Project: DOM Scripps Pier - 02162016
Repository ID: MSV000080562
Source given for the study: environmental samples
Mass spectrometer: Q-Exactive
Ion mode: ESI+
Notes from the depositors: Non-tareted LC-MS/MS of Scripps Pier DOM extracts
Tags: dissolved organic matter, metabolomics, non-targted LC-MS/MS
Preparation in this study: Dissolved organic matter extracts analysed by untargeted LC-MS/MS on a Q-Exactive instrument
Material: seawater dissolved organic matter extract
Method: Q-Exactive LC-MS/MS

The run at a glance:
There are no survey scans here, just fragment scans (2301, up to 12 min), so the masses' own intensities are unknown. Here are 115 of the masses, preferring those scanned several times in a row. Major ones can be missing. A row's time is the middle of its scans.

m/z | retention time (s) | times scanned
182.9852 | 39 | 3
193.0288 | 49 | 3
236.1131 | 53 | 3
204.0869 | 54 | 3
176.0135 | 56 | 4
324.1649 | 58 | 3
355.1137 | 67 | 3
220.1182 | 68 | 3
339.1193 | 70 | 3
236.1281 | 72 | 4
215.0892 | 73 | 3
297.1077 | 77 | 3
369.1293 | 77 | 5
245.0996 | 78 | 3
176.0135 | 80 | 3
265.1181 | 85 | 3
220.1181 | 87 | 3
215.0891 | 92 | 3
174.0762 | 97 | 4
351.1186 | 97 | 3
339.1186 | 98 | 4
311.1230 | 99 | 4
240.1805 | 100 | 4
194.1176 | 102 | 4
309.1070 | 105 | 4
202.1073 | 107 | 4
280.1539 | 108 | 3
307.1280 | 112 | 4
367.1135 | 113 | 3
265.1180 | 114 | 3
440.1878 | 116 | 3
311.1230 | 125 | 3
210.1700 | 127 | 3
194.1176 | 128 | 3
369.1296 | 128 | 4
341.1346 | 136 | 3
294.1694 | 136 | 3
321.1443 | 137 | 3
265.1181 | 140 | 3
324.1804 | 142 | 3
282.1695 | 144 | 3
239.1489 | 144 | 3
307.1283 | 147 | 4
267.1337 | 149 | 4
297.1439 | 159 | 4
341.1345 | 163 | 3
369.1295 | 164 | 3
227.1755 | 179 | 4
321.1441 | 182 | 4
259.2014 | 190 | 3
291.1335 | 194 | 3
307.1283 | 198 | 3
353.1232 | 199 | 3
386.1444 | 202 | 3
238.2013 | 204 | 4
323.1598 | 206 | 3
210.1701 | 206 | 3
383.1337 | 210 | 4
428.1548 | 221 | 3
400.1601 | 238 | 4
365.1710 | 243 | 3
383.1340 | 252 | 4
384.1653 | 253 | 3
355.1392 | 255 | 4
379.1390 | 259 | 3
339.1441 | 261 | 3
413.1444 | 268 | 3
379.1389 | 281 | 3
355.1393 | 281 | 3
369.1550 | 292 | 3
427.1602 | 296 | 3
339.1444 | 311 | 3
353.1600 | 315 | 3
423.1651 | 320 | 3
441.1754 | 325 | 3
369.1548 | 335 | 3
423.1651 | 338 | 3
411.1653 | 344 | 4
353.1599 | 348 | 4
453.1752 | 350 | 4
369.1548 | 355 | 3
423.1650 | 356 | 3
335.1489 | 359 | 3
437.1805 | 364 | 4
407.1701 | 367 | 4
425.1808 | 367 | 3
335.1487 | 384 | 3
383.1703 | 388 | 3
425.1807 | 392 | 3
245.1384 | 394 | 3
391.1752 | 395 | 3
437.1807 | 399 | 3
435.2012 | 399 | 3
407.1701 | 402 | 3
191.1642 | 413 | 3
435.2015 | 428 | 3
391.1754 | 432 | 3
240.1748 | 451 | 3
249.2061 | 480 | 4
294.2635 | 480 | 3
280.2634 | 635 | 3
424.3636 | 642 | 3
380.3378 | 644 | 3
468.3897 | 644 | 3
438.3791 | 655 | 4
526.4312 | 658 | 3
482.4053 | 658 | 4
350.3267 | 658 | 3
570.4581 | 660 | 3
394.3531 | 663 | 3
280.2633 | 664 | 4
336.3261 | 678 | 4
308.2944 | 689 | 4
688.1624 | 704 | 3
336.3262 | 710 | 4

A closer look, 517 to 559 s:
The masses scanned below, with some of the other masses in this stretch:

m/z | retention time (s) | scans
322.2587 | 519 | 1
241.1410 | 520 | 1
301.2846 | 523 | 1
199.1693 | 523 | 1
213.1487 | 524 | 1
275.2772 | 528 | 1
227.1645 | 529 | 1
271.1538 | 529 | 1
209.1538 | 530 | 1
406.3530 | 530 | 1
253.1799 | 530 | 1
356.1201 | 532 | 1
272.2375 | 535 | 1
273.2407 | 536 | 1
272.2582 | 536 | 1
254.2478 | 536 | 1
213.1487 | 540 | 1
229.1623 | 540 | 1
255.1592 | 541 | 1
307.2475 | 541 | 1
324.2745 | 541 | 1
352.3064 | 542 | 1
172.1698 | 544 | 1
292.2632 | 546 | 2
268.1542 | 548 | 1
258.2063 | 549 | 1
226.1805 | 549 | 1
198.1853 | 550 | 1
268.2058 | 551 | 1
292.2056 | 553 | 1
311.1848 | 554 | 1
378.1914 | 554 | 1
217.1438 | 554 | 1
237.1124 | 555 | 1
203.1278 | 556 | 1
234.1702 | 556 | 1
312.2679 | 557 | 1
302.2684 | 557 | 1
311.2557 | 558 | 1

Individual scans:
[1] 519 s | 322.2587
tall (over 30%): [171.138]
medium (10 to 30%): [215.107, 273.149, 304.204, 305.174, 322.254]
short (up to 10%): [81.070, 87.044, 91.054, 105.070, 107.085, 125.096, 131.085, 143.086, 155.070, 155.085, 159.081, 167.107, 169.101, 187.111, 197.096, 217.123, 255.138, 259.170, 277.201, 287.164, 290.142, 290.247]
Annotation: Best ion formula, uncertain: C16H36NO5+. The call may need more than this one scan.
Annotated peaks: 87.044: C4H7O2+; 155.070: C8H11O3+; 167.107: C10H15O2+; 171.138: C10H19O2+

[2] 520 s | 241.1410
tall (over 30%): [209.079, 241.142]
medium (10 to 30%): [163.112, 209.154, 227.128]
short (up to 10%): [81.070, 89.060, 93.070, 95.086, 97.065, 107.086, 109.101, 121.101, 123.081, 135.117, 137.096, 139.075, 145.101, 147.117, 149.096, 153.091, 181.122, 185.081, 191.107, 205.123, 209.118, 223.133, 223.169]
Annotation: Low-mass fragments fit 89.060 C4H9O2+.

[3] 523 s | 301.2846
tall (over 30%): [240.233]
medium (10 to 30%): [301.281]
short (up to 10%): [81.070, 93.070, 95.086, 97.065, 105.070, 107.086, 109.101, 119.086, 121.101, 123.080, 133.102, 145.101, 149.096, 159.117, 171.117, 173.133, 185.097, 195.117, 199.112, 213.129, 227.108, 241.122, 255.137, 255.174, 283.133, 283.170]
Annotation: Ion C17H37N2O2+, likely [M+H]+ of C17H36N2O2; structure open.
Annotated peaks: 81.070: C6H9+; 93.070: C7H9+; 95.086: C7H11+; 105.070: C8H9+; 107.086: C8H11+; 109.101: C8H13+; 119.086: C9H11+; 121.101: C9H13+; 123.080: C8H11O+; 149.096: C10H13O+; 240.233: C15H30NO+
Candidates for C17H36N2O2 [M+H]+, with the chance of each: lauramidopropyl dimethylamine oxide, CCCCCCCCCCCC(=O)NCCC[N+](C)(C)[O-]: 0.49; not listed: 0.51

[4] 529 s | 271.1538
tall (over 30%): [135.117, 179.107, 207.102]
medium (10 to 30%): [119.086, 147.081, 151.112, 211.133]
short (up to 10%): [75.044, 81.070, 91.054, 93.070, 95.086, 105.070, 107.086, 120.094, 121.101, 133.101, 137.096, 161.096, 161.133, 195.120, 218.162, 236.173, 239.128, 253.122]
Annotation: Ion C14H23O5+, likely [M+H]+ of C14H22O5; structure open.
Annotated peaks: 107.086: C8H11+; 119.086: C9H11+; 135.117: C10H15+; 137.096: C9H13O+; 147.081: C10H11O+; 151.112: C10H15O+; 179.107: C11H15O2+; 207.102: C12H15O3+; 211.133: C12H19O3+; 239.128: C13H19O4+

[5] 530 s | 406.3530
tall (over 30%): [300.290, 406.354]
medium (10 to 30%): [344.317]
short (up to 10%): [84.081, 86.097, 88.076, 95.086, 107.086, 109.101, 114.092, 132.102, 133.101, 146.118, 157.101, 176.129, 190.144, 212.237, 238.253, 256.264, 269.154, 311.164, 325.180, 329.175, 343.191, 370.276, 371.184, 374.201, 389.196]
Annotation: Tentatively CCCCCCCCCCCCN(CCOCCO)CCOCCOCCO or a related isomer (C22H47NO5, [M+H]+).
Annotated peaks: 132.102: C6H14NO2+; 146.118: C7H16NO2+; 300.290: C18H38NO2+; 344.317: C20H42NO3+; 406.354: C22H48NO5+ (precursor)

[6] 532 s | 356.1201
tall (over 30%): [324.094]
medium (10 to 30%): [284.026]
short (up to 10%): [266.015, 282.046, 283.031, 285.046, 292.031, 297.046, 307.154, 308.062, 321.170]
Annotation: Precursor loses CH4O to 324.094.

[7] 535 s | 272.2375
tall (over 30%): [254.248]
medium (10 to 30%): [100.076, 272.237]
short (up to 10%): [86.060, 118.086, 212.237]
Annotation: Unassigned.

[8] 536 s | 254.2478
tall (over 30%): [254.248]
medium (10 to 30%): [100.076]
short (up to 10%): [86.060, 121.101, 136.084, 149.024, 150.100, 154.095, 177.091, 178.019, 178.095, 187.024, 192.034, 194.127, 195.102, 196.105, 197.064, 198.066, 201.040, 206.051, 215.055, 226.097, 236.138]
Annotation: Best ion formula, uncertain: C16H32NO+.
Annotated peaks: 86.060: C4H8NO+; 100.076: C5H10NO+; 254.248: C16H32NO+ (precursor)

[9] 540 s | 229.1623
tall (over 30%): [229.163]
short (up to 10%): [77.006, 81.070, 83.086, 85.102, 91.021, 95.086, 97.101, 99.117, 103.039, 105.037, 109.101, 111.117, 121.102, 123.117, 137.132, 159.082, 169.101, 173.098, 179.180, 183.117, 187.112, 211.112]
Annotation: Best ion formula, uncertain: C13H25OS+.
Annotated peaks: 77.006: C2H5OS+; 81.070: C6H9+; 83.086: C6H11+; 85.102: C6H13+; 91.021: C3H7OS+; 95.086: C7H11+; 97.101: C7H13+; 99.117: C7H15+; 105.037: C4H9OS+; 109.101: C8H13+; 111.117: C8H15+; 121.102: C9H13+; 123.117: C9H15+; 137.132: C10H17+; 179.180: C13H23+; 229.163: C13H25OS+ (precursor)

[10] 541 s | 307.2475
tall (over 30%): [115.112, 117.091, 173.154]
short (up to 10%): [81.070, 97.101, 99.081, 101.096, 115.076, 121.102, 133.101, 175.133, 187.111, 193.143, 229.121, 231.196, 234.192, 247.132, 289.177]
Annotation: Ion C16H35O5+, likely [M+H]+ of C16H34O5; structure open. Likely class: Organooxygen compounds.
Annotated peaks: 97.101: C7H13+; 101.096: C6H13O+; 115.112: C7H15O+; 117.091: C6H13O2+; 173.154: C10H21O2+; 175.133: C9H19O3+

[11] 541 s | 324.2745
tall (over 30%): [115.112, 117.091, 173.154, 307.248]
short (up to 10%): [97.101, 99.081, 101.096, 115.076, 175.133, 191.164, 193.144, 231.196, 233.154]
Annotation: Elutes with scan 10, and the two masses fit one molecule, C16H34O5, as [M+H]+ there and [M+NH4]+ here. That would make the ion C16H38NO5+.
Annotated peaks: 97.101: C7H13+; 101.096: C6H13O+; 115.112: C7H15O+; 117.091: C6H13O2+; 173.154: C10H21O2+; 175.133: C9H19O3+; 231.196: C13H27O3+; 307.248: C16H35O5+
Candidates for C16H34O5 [M+NH4]+, with the chance of each: CCCCOCC(C)OCC(C)OCC(C)OCC(C)O: 0.45; 3-[3-[3-(3-butoxypropoxy)propoxy]propoxy]propan-1-ol, CCCCOCCCOCCCOCCCOCCCO: 0.16; 2-[2-[2-(2-butoxypropoxy)propoxy]propoxy]propan-1-ol, CCCCOC(C)COC(C)COC(C)COC(C)CO: 0.04; not listed: 0.35

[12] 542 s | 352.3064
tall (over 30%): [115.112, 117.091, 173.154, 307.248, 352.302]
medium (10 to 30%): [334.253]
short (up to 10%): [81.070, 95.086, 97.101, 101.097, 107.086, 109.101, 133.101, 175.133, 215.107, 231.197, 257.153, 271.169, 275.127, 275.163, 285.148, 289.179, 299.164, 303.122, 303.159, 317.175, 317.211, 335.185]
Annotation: Precursor loses C2H7N to 307.248. Low-mass fragments fit 117.091 C6H13O2+, 115.112 C7H15O+, 107.086 C8H11+, 101.097 C6H13O+.

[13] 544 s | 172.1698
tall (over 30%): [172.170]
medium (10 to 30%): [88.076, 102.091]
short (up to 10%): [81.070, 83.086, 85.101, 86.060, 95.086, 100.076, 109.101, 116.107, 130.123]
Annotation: Ion C10H22NO+, likely [M+H]+ of C10H21NO; structure open.
Annotated peaks: 85.101: C6H13+; 88.076: C4H10NO+; 102.091: C5H12NO+; 116.107: C6H14NO+; 172.170: C10H22NO+ (precursor)
Candidates for C10H21NO [M+H]+, with the chance of each: Decanamide, CCCCCCCCCC(N)=O: 0.20; not listed: 0.80

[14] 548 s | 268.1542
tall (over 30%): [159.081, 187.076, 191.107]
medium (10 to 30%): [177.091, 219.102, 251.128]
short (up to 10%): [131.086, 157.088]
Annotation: Ion C14H22NO4+, likely [M+NH4]+ of C14H18O4; structure open.
Annotated peaks: 159.081: C11H11O+; 177.091: C11H13O2+; 187.076: C12H11O2+; 191.107: C12H15O2+; 219.102: C13H15O3+; 251.128: C14H19O4+

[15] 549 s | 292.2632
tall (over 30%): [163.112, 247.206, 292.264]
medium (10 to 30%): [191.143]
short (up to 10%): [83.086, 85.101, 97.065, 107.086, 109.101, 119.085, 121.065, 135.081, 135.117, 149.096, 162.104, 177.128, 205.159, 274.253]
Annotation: Ion formula C19H34NO+; adduct and structure open.
Annotated peaks: 135.081: C9H11O+; 149.096: C10H13O+; 163.112: C11H15O+; 177.128: C12H17O+; 191.143: C13H19O+; 247.206: C17H27O+; 274.253: C19H32N+; 292.264: C19H34NO+ (precursor)

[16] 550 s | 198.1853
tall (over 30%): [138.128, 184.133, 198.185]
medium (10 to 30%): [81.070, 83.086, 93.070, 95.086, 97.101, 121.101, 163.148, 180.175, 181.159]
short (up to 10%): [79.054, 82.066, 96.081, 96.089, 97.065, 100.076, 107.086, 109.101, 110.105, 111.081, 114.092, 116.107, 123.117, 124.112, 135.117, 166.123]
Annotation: Ion formula C12H24NO+; adduct and structure open.
Annotated peaks: 79.054: C6H7+; 81.070: C6H9+; 82.066: C5H8N+; 83.086: C6H11+; 93.070: C7H9+; 95.086: C7H11+; 96.081: C6H10N+; 97.101: C7H13+; 100.076: C5H10NO+; 107.086: C8H11+; 109.101: C8H13+; 111.081: C7H11O+; 114.092: C6H12NO+; 116.107: C6H14NO+; 121.101: C9H13+; 124.112: C8H14N+; 138.128: C9H16N+; 163.148: C12H19+; 180.175: C12H22N+; 181.159: C12H21O+; 198.185: C12H24NO+ (precursor)

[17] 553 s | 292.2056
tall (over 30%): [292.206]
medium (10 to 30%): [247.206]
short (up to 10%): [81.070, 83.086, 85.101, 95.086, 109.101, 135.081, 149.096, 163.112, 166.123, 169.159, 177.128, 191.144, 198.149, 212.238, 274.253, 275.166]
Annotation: Low-mass fragments fit 95.086 C7H11+, 85.101 C6H13+.

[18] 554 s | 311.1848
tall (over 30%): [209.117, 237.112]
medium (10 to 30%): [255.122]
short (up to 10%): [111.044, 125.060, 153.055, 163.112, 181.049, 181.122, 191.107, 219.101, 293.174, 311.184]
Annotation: Ion C17H27O5+, likely [M+H]+ of C17H26O5; structure open.
Annotated peaks: 111.044: C6H7O2+; 153.055: C8H9O3+; 181.049: C9H9O4+; 191.107: C12H15O2+; 209.117: C12H17O3+; 237.112: C13H17O4+; 255.122: C13H19O5+; 293.174: C17H25O4+; 311.184: C17H27O5+ (precursor)

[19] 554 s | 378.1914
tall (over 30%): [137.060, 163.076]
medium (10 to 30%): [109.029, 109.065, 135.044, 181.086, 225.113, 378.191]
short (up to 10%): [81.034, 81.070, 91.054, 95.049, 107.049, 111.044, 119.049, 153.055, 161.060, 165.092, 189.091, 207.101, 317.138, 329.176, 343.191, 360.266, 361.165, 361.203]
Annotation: Tentatively Dibenzo-18-crown-6, c1ccc2c(c1)OCCOCCOc1ccccc1OCCOCCO2 (C20H24O6, [M+NH4]+).
Annotated peaks: 107.049: C7H7O+; 109.029: C6H5O2+; 109.065: C7H9O+; 135.044: C8H7O2+; 137.060: C8H9O2+; 163.076: C10H11O2+; 181.086: C10H13O3+; 225.113: C12H17O4+; 361.165: C20H25O6+; 378.191: C20H28NO6+ (precursor)
Candidates for C20H24O6 [M+NH4]+, with the chance of each: Dibenzo-18-crown-6, c1ccc2c(c1)OCCOCCOc1ccccc1OCCOCCO2: 0.69; c1ccc2c(c1)OCCOCCOCCOc1ccccc1OCCO2: 0.07; not listed: 0.24

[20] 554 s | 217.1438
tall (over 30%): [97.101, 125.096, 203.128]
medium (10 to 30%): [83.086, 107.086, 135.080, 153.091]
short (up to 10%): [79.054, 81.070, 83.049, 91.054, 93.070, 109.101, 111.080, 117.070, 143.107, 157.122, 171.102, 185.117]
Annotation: Likely Dimethyl azelate, COC(=O)CCCCCCCC(=O)OC (C11H20O4, [M+H]+). Likely class: Fatty Acyls.
Annotated peaks: 79.054: C6H7+; 81.070: C6H9+; 83.086: C6H11+; 93.070: C7H9+; 97.101: C7H13+; 107.086: C8H11+; 125.096: C8H13O+; 135.080: C9H11O+; 153.091: C9H13O2+; 157.122: C9H17O2+ (*CCCCCCCC(=O)OC); 171.102: C9H15O3+; 185.117: C10H17O3+; 203.128: C10H19O4+
Candidates for C11H20O4 [M+H]+, with the chance of each: Dimethyl azelate, COC(=O)CCCCCCCC(=O)OC: 0.71; 10-Methoxy-10-oxodecanoic acid, COC(=O)CCCCCCCCC(=O)O: 0.04; not listed: 0.25

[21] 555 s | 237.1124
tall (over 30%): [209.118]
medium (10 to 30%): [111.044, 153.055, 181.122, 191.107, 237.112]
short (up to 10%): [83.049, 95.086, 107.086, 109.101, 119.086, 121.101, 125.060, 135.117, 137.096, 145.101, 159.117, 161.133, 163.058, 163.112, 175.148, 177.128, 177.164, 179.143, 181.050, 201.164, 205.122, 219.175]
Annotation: Ion formula C13H17O4+; adduct and structure open.
Annotated peaks: 83.049: C5H7O+; 107.086: C8H11+; 109.101: C8H13+; 111.044: C6H7O2+; 121.101: C9H13+; 125.060: C7H9O2+; 153.055: C8H9O3+; 159.117: C12H15+; 163.112: C11H15O+; 181.050: C9H9O4+; 181.122: C11H17O2+; 191.107: C12H15O2+; 209.118: C12H17O3+; 237.112: C13H17O4+ (precursor)

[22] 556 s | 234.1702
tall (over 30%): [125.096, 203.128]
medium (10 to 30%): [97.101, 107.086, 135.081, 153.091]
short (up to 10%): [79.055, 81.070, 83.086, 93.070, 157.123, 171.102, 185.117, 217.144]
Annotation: Elutes with scan 20, and together they fit one molecule, C11H20O4, as [M+H]+ there and [M+NH4]+ here. That would make the ion C11H24NO4+.
Annotated peaks: 83.086: C6H11+; 97.101: C7H13+; 107.086: C8H11+; 125.096: C8H13O+; 135.081: C9H11O+; 153.091: C9H13O2+; 157.123: C9H17O2+; 185.117: C10H17O3+; 203.128: C10H19O4+; 217.144: C11H21O4+

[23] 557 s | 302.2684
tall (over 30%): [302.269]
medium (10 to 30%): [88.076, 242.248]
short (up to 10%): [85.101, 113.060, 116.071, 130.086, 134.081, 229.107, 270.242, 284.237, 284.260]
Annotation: Ion formula C17H36NO3+; adduct and structure open.
Annotated peaks: 88.076: C4H10NO+; 116.071: C5H10NO2+; 134.081: C5H12NO3+; 242.248: C15H32NO+; 284.260: C17H34NO2+; 302.269: C17H36NO3+ (precursor)

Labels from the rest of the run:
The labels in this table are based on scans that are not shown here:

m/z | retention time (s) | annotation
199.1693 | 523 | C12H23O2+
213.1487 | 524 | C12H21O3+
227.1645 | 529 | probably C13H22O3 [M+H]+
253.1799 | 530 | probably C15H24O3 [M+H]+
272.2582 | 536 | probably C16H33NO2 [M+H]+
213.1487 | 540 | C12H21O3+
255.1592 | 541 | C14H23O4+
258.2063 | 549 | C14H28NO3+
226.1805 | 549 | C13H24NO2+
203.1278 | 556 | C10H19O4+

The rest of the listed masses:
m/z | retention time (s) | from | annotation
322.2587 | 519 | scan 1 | tentatively C16H36NO5+
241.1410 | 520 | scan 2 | unlabelled
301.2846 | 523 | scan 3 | probably C17H36N2O2 [M+H]+
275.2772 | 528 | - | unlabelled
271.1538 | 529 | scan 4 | probably C14H22O5 [M+H]+
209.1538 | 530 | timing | probably [M+H-H2O]+ of the molecule that gives 227.1645 (C13H22O3)
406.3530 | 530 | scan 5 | tentatively CCCCCCCCCCCCN(CCOCCO)CCOCCOCCO or an isomer, C22H47NO5 [M+H]+, usually a lab contaminant
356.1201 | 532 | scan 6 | unlabelled
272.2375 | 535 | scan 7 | unlabelled
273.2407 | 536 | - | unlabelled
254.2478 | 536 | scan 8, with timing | probably [M+H-H2O]+ of the molecule that gives 272.2582 (C16H33NO2)
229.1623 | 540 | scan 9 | tentatively C13H25OS+
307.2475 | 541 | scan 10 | probably C16H34O5 [M+H]+
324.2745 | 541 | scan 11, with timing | probably [M+NH4]+ of the molecule that gives 307.2475 (C16H34O5)
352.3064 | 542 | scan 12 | unlabelled
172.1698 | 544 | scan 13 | probably C10H21NO [M+H]+
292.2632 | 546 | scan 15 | C19H34NO+
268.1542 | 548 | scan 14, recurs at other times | probably C14H18O4 [M+NH4]+ (perhaps background, or a peak's tail)
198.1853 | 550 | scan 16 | C12H24NO+
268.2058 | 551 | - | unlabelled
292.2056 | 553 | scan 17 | unlabelled
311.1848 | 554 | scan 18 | probably C17H26O5 [M+H]+
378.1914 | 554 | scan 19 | tentatively Dibenzo-18-crown-6, C20H24O6 [M+NH4]+, usually a lab contaminant
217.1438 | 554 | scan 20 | likely Dimethyl azelate, C11H20O4 [M+H]+
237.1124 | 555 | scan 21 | C13H17O4+
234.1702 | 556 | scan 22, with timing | probably [M+NH4]+ of the molecule that gives 217.1438 (likely Dimethyl azelate)
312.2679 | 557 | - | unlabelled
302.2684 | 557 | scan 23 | C17H36NO3+
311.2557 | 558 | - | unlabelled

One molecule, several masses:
- At 529 s, 2 masses probably come from one molecule, C13H22O3: 227.1645 [M+H]+ and 209.1538 [M+H-H2O]+.
- At 536 s, 2 masses probably come from one molecule, C16H33NO2: 272.2582 [M+H]+ and 254.2478 [M+H-H2O]+.
- At 541 s, 2 masses probably come from one molecule, C16H34O5: 307.2475 [M+H]+ and 324.2745 [M+NH4]+.
- At 554 s, 2 masses probably come from one molecule, likely Dimethyl azelate (C11H20O4): 217.1438 [M+H]+ and 234.1702 [M+NH4]+.